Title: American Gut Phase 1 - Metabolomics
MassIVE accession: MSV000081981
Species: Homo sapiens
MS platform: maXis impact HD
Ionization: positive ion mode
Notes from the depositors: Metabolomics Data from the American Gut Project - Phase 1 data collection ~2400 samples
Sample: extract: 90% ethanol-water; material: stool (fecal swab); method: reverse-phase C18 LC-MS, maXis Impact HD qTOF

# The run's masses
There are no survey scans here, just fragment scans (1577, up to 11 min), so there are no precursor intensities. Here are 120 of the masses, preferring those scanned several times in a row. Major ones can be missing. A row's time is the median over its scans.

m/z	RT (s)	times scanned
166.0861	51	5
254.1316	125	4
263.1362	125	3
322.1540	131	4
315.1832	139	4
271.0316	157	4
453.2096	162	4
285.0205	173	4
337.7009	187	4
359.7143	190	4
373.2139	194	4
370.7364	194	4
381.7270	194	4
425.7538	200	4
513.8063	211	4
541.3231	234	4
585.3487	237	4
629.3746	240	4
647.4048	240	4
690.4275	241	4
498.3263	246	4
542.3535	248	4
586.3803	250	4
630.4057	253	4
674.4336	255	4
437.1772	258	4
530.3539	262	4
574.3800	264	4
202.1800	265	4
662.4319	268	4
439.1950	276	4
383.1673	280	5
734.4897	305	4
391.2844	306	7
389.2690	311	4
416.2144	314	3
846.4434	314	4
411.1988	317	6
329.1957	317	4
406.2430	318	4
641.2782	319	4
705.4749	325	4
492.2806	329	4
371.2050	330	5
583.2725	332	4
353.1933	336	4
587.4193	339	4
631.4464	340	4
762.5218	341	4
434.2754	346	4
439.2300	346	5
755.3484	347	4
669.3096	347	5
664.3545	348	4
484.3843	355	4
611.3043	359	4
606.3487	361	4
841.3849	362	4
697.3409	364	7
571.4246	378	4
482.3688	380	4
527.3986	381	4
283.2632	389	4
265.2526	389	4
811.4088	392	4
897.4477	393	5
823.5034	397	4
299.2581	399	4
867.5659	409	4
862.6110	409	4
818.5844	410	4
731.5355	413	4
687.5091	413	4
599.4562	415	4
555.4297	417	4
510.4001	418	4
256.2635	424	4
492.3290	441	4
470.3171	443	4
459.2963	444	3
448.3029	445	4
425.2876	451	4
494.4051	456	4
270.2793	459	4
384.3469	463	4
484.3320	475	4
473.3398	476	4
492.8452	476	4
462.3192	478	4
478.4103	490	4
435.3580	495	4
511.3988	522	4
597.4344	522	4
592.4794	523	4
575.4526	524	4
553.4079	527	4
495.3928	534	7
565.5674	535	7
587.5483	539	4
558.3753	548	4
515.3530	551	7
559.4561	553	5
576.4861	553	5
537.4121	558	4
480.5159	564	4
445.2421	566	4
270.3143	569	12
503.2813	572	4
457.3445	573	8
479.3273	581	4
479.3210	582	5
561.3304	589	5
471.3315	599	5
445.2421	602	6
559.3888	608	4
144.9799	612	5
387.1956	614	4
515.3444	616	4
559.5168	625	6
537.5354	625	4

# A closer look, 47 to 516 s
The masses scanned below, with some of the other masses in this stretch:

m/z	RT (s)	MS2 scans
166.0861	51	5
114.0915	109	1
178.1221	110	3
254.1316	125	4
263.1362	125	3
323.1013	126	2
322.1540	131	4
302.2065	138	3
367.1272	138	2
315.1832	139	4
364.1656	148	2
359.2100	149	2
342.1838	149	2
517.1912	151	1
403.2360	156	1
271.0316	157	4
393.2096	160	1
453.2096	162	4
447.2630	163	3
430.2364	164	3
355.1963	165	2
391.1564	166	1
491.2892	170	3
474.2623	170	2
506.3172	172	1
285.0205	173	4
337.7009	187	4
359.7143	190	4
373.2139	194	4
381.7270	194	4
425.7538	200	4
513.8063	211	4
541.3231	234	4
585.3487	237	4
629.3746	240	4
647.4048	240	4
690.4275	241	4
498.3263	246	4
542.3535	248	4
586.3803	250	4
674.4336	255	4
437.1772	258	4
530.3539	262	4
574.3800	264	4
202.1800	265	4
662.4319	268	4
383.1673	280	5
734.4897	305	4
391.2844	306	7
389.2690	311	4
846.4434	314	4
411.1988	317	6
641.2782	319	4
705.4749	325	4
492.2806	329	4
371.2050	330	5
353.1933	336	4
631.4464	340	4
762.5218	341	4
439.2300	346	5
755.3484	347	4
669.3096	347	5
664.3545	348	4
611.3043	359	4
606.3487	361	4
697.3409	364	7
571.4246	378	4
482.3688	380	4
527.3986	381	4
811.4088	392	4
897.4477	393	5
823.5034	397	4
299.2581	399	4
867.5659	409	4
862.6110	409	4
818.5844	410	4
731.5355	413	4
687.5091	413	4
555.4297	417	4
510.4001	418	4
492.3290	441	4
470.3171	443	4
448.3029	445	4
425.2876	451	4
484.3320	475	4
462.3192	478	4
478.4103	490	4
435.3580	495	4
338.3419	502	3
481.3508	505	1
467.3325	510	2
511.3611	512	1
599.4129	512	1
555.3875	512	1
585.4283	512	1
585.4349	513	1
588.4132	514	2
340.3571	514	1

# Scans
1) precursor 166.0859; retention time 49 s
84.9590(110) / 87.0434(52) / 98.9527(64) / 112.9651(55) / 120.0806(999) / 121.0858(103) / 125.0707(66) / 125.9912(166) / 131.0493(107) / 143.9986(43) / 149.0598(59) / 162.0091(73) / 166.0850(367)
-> Best structure, with high confidence: Phenylalanine, NC(Cc1ccccc1)C(=O)O (C9H11NO2, [M+H]+). This scan alone may not settle the call. Estimated probability 0.91.
Chance of each structure for C9H11NO2 [M+H]+:
- Phenylalanine, NC(Cc1ccccc1)C(=O)O (0.91)
- something else (0.09)
Annotated peaks:
- 166.0850 C9H12NO2+ precursor
- 149.0598 C9H9O2+ loss of NH3
- 131.0493 C9H7O+ loss of H2O + NH3
- 120.0806 C8H10N+ phenylalanine immonium
- 87.0434 C4H7O2+ loss of C5H5N

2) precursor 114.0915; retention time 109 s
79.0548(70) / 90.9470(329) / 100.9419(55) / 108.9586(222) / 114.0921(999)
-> Best ion formula, uncertain: C6H12NO+. This scan alone may not settle the call.

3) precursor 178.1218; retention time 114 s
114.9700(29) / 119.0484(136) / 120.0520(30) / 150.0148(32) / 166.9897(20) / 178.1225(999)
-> Best ion formula, uncertain: C11H16NO+. Estimated probability 0.53.
Annotated peaks:
- 178.1225 C11H16NO+ precursor
- 119.0484 C8H7O+ loss of C3H9N

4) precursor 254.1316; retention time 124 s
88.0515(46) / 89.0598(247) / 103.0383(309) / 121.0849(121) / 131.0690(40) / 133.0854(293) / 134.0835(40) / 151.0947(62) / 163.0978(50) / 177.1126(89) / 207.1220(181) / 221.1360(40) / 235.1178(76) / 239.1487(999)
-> No confident formula. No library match.

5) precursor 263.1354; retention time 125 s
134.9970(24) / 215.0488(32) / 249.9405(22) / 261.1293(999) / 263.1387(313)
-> Best ion formula, uncertain: C12H20N2NaO3+. Another ion of the same compound would help confirm this.

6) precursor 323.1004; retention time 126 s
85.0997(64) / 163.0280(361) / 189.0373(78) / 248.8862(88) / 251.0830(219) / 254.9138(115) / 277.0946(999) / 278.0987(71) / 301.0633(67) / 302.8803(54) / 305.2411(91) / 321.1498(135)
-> [M+H]+ of C11H19N2O7P, probably CC(C)(C)c1onc(OCP(=O)(O)O)c1CC(N)C(=O)O. Estimated probability 0.70.
Chance of each structure for C11H19N2O7P [M+H]+:
- CC(C)(C)c1onc(OCP(=O)(O)O)c1CC(N)C(=O)O (0.70)
- something else (0.30)
Annotated peaks:
- 277.0946 C10H18N2O5P+ loss of CH2O2

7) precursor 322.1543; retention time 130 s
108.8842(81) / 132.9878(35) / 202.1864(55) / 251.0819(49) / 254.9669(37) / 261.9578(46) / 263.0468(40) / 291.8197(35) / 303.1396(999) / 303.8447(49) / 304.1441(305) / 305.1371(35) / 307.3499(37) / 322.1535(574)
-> Best ion formula, uncertain: C19H20N3O2+. This scan alone may not settle the call.

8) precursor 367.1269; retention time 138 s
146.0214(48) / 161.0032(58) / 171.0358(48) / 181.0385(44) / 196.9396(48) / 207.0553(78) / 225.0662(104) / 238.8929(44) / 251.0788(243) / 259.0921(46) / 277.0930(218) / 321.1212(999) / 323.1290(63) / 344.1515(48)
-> Best ion formula, uncertain: C20H19N2O5+. This scan alone may not settle the call. Estimated probability 0.79.
Annotated peaks:
- 321.1212 C19H17N2O3+ loss of CH2O2
- 277.0930 C14H15NO5+•
- 251.0788 C12H13NO5+•
- 225.0662 C13H9N2O2+ loss of C7H10O3
- 207.0553 C13H7N2O+ loss of C7H12O4

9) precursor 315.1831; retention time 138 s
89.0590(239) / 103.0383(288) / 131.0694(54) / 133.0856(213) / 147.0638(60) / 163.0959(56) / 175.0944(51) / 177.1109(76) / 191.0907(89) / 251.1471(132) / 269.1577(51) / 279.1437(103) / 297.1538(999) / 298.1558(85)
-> Reads as magnesium adduct ion (MgC15H31O3S+). Estimated probability 0.50.

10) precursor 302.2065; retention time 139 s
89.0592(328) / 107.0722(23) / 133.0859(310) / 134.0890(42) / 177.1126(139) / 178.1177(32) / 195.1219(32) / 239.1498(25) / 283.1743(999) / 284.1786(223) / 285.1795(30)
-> Reads as magnesium adduct ion (MgC16H31O2Na+). Estimated probability 0.53.

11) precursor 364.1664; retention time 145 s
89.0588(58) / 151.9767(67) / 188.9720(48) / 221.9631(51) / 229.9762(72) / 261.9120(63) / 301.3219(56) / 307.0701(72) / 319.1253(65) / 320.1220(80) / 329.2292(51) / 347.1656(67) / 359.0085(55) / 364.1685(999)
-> Best ion formula, uncertain: C21H22N3O3+. This scan alone may not settle the call.

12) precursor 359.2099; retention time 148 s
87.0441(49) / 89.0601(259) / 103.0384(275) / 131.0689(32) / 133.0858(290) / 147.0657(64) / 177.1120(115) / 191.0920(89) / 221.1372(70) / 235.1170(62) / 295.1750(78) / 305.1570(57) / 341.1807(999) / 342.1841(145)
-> Reads as magnesium adduct ion (MgC17H35O4S+). Estimated probability 0.81.

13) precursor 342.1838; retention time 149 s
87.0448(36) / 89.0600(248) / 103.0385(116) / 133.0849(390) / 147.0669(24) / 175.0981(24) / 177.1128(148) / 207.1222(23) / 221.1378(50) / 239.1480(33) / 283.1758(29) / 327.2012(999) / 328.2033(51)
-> Reads as magnesium adduct ion (MgC18H28N3S+). Estimated probability 0.64.

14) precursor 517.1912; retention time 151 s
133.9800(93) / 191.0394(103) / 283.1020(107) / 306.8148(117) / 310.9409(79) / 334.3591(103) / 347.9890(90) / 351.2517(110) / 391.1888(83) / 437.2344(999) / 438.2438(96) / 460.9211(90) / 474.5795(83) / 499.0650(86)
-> Best ion formula, uncertain: C18H38NaO13S+. Another ion of the same compound would help confirm this. Estimated probability 0.59.
Annotated peaks:
- 437.2344 C18H38NaO10+ loss of SO3
- 283.1020 C10H19O9+

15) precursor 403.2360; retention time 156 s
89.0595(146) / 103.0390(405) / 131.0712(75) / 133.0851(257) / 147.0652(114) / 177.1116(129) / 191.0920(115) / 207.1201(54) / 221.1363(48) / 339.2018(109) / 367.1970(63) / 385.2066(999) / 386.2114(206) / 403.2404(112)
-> Reads as magnesium adduct ion (MgC14H36N4O6Na+). Estimated probability 0.73.

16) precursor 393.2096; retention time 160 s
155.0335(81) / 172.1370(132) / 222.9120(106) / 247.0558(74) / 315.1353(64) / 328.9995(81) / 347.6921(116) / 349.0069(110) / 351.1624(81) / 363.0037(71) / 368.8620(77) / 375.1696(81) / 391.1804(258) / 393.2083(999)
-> Composition C16H34NaO9+; not identified further. Another ion of the same compound would help confirm this.

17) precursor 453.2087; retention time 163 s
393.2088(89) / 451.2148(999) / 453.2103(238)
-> Best ion formula, uncertain: C18H38KO10+. Another ion of the same compound would help confirm this. Some main peaks are unassigned, so the spectrum may be mixed.

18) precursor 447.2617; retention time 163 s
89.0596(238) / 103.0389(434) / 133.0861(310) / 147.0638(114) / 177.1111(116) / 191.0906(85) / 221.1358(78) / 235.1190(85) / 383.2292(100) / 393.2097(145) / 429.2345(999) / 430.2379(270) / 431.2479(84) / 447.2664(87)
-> Low-mass fragments fit 103.0389 C4H7O3+, 89.0596 C4H9O2+. Often a marker: 89.0596 (polyethylene glycol unit); isomers are possible. No confident formula. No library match.

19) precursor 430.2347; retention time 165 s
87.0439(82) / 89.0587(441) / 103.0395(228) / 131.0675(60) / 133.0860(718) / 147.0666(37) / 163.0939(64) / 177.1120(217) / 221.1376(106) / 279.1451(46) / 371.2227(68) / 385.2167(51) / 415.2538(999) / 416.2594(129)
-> Low-mass fragments fit 103.0395 C4H7O3+, 89.0587 C4H9O2+, 87.0439 C4H7O2+. Often a marker: 89.0587 (polyethylene glycol unit); isomers are possible. No confident formula. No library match.

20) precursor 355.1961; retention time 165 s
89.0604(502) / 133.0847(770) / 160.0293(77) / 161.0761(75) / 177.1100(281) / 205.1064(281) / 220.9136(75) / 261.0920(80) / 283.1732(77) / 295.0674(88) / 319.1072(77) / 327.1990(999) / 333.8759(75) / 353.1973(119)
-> Best ion formula, uncertain: C15H31O9+. This scan alone may not settle the call. Estimated probability 0.72.
Chance of each structure for C15H30O9 [M+H]+:
- O=C(O)CCOCCOCCOCCOCCOCCOCCO (0.25)
- COC(=O)COCCOCCOCCOCCOCCOCCO (0.06)
- something else (0.69)
Annotated peaks:
- 327.1990 C14H31O8+ loss of CO
- 283.1732 C12H27O7+ loss of C3H4O2
- 205.1064 C9H17O5+ loss of C6H14O4
- 89.0604 C4H9O2+

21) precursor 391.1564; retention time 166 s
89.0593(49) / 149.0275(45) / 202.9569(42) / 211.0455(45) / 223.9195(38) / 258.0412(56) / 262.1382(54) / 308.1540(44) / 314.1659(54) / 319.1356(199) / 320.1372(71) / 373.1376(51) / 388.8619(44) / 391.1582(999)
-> Best ion formula, uncertain: C22H20FN4O2+. Estimated probability 0.72.
Chance of each structure for C22H19FN4O2 [M+H]+:
- Cc1cccc(-n2cc(-c3ccc(F)cc3)c3c(NC(=CO)CO)ncnc32)c1 (0.11)
- something else (0.89)
Annotated peaks:
- 391.1582 C22H20FN4O2+ precursor
- 319.1356 C19H16FN4+ loss of C3H4O2
- 314.1659 C21H20N3+ loss of CFNO2
- 308.1540 C19H19FN3+ loss of C3HNO2
- 149.0275 C8H4FNO+•

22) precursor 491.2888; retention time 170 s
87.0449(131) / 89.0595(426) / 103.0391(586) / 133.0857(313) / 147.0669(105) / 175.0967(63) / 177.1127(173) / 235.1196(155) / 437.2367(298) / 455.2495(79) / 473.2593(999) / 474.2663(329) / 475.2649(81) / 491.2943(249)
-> Best ion formula, uncertain: C28H44O5P+. The call may need more than this one scan.

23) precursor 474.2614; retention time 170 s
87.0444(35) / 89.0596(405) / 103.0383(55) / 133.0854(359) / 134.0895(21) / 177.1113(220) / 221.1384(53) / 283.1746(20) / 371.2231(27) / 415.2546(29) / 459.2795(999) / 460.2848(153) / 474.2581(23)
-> Low-mass fragments fit 103.0383 C4H7O3+, 89.0596 C4H9O2+. Often a marker: 89.0596 (polyethylene glycol unit); isomers are possible. No confident formula. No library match.

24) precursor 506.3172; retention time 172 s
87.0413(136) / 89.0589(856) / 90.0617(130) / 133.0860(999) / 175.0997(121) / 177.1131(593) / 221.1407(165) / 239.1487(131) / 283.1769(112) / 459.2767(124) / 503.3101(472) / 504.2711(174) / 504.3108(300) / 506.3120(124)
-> Ion C21H48NO12+, likely [M+NH4]+ of C21H44O12; structure open. This scan alone may not settle the call. Estimated probability 0.88.
Annotated peaks:
- 506.3120 C21H48NO12+ precursor
- 459.2767 C20H43O11+ loss of CH5NO
- 239.1487 C10H23O6+
- 221.1407 C13H19NO2+•
- 175.0997 C11H13NO+•
- 89.0589 C4H9O2+

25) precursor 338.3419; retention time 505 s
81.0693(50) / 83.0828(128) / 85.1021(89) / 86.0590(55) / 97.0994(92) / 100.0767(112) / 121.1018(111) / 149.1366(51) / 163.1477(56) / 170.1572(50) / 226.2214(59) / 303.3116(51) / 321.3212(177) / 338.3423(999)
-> Best ion formula, uncertain: C22H44NO+.

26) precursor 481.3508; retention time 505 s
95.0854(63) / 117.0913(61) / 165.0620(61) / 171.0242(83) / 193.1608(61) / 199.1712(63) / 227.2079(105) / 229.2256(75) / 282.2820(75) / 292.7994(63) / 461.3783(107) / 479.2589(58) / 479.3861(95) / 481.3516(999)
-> Best ion formula, uncertain: C26H50NaO6+. Another ion of the same compound would help confirm this.

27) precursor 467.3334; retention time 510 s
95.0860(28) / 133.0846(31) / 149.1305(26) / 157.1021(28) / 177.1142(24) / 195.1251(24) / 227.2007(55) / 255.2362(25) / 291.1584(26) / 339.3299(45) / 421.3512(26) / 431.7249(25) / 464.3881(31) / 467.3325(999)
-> Best ion formula, uncertain: C25H48NaO6+. Another ion of the same compound would help confirm this.

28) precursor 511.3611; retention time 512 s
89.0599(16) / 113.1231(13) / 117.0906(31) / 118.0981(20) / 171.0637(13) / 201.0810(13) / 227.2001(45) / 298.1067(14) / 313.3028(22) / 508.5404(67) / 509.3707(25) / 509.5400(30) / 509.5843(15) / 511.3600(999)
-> Best ion formula, uncertain: C27H52NaO7+. Another ion of the same compound would help confirm this.

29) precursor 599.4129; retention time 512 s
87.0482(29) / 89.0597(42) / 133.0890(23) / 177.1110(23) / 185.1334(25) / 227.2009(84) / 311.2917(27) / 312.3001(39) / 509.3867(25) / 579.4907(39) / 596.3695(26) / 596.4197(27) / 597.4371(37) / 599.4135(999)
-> Best ion formula, uncertain: C33H59O9+. This scan alone may not settle the call.

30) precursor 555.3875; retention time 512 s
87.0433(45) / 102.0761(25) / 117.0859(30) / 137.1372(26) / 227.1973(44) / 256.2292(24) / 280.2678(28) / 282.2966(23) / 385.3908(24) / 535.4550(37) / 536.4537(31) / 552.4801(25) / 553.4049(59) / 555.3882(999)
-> Low-mass fragments fit 87.0433 C4H7O2+. No confident formula. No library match.

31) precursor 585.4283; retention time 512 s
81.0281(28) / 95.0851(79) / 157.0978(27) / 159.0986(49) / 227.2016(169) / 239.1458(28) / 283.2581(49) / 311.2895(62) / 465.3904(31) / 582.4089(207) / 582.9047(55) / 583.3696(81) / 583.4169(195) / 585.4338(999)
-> Low-mass fragments fit 95.0851 C7H11+. No confident formula. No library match.

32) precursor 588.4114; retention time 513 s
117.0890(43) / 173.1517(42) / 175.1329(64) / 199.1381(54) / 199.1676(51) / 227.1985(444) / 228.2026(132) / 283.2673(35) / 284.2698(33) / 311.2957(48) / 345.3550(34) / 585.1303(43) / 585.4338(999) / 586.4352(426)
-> Best ion formula, uncertain: C31H58NO9+. This scan alone may not settle the call. Some main peaks are unassigned, so the spectrum may be mixed.

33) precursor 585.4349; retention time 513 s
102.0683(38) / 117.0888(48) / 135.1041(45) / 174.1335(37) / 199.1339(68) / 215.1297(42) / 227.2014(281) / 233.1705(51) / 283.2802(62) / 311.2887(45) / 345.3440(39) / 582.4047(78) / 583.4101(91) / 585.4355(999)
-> Best ion formula, uncertain: C31H62NaO8+. This scan alone may not settle the call.

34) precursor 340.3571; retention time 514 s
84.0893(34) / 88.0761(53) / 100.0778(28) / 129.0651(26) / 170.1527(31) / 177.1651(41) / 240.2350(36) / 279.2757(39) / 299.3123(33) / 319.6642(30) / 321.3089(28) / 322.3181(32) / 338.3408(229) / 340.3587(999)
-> Best ion formula, uncertain: C22H46NO+.

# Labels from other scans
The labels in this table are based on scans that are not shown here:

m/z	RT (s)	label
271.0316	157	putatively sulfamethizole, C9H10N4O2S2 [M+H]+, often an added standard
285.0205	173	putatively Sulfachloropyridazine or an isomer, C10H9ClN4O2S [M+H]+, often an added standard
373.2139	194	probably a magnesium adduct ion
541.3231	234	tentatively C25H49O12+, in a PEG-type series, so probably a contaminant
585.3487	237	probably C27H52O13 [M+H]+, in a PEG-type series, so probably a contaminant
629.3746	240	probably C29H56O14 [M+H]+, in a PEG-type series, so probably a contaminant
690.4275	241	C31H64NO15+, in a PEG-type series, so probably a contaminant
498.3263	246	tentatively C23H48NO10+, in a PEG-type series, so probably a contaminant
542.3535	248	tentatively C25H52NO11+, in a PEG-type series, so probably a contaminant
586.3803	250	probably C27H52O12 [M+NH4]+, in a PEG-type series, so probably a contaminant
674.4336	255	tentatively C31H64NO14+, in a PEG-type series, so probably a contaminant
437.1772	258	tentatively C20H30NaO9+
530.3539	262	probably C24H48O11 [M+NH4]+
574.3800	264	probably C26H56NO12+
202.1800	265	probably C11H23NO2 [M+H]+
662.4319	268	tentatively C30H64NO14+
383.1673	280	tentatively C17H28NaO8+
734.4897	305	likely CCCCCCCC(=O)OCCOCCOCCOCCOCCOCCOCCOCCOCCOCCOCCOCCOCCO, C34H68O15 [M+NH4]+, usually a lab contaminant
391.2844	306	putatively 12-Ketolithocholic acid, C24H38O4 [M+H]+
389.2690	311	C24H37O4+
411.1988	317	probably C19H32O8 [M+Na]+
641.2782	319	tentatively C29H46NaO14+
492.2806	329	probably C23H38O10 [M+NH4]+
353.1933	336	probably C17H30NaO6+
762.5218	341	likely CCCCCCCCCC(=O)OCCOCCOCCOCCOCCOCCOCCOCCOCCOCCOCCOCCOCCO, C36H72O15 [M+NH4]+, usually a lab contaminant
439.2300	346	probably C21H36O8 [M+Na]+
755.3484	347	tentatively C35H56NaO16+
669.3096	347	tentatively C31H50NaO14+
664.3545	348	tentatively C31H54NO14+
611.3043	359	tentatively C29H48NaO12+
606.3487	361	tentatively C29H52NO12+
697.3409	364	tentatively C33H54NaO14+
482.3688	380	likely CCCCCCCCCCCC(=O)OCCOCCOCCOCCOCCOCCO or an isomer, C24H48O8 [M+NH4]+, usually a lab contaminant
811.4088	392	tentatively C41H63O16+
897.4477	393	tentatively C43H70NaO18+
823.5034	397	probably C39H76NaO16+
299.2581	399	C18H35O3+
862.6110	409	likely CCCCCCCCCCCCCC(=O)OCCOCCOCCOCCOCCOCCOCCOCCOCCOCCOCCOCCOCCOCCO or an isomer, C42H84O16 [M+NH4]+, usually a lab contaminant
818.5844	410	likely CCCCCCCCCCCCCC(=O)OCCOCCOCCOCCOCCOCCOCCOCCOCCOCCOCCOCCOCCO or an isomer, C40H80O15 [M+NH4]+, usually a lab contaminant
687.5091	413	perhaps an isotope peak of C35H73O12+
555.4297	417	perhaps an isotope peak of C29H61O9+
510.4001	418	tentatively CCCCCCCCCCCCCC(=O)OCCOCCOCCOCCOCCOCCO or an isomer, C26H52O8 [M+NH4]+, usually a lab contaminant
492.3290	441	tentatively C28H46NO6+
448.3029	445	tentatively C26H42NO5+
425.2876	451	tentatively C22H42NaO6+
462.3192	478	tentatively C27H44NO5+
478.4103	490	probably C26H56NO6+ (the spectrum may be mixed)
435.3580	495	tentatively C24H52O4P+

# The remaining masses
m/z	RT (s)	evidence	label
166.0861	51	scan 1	likely Phenylalanine, C9H11NO2 [M+H]+
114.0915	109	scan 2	tentatively C6H12NO+
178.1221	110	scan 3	tentatively C11H16NO+
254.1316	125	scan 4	no label
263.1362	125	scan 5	tentatively C12H20N2NaO3+
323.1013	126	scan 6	likely CC(C)(C)c1onc(OCP(=O)(O)O)c1CC(N)C(=O)O, C11H19N2O7P [M+H]+
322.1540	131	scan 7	tentatively C19H20N3O2+
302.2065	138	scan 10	probably a magnesium adduct ion
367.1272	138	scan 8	tentatively C20H19N2O5+
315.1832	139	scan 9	probably a magnesium adduct ion, in a PEG-type series, so probably a contaminant
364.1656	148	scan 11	tentatively C21H22N3O3+
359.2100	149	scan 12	probably a magnesium adduct ion, in a PEG-type series, so probably a contaminant
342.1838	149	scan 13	probably a magnesium adduct ion
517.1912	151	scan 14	tentatively C18H38NaO13S+
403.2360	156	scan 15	probably a magnesium adduct ion, in a PEG-type series, so probably a contaminant
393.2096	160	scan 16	probably C16H34NaO9+
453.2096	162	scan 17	tentatively C18H38KO10+ (the spectrum may be mixed), in a PEG-type series, so probably a contaminant
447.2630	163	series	likely a PEG-type polymer or detergent, one of a series with steps of C2H4O
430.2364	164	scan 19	no label
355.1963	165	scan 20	tentatively C15H31O9+
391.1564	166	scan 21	tentatively C22H20FN4O2+
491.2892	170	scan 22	tentatively C28H44O5P+, in a PEG-type series, so probably a contaminant
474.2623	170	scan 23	no label
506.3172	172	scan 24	probably C21H44O12 [M+NH4]+
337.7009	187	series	likely a PEG-type polymer or detergent, one of a series with steps of C2H4O
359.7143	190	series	likely a PEG-type polymer or detergent, one of a series with steps of C2H4O
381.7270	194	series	likely a PEG-type polymer or detergent, one of a series with steps of C2H4O
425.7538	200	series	likely a PEG-type polymer or detergent, one of a series with steps of C2H4O
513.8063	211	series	likely a PEG-type polymer or detergent, one of a series with steps of C2H4O
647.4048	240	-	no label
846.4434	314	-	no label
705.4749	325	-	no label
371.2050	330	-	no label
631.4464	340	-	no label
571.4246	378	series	likely a PEG-type polymer or detergent, one of a series with steps of C2H4O
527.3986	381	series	likely a PEG-type polymer or detergent, one of a series with steps of C2H4O
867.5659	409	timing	probably [M+Na]+ of the molecule that gives 862.6110 (C42H84O16), usually a lab contaminant
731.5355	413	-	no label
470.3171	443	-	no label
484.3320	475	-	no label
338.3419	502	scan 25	tentatively C22H44NO+
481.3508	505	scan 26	tentatively C26H50NaO6+
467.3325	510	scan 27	tentatively C25H48NaO6+
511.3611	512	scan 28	tentatively C27H52NaO7+
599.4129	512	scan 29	tentatively C33H59O9+
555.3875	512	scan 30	no label
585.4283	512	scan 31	no label
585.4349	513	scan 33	tentatively C31H62NaO8+
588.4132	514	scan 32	tentatively C31H58NO9+ (the spectrum may be mixed)
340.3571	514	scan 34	tentatively C22H46NO+

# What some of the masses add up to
- At 409 s, 2 masses probably come from one molecule, likely CCCCCCCCCCCCCC(=O)OCCOCCOCCOCCOCCOCCOCCOCCOCCOCCOCCOCCOCCOCCO or an isomer (C42H84O16), usually a lab contaminant: 862.6110 [M+NH4]+ and 867.5659 [M+Na]+.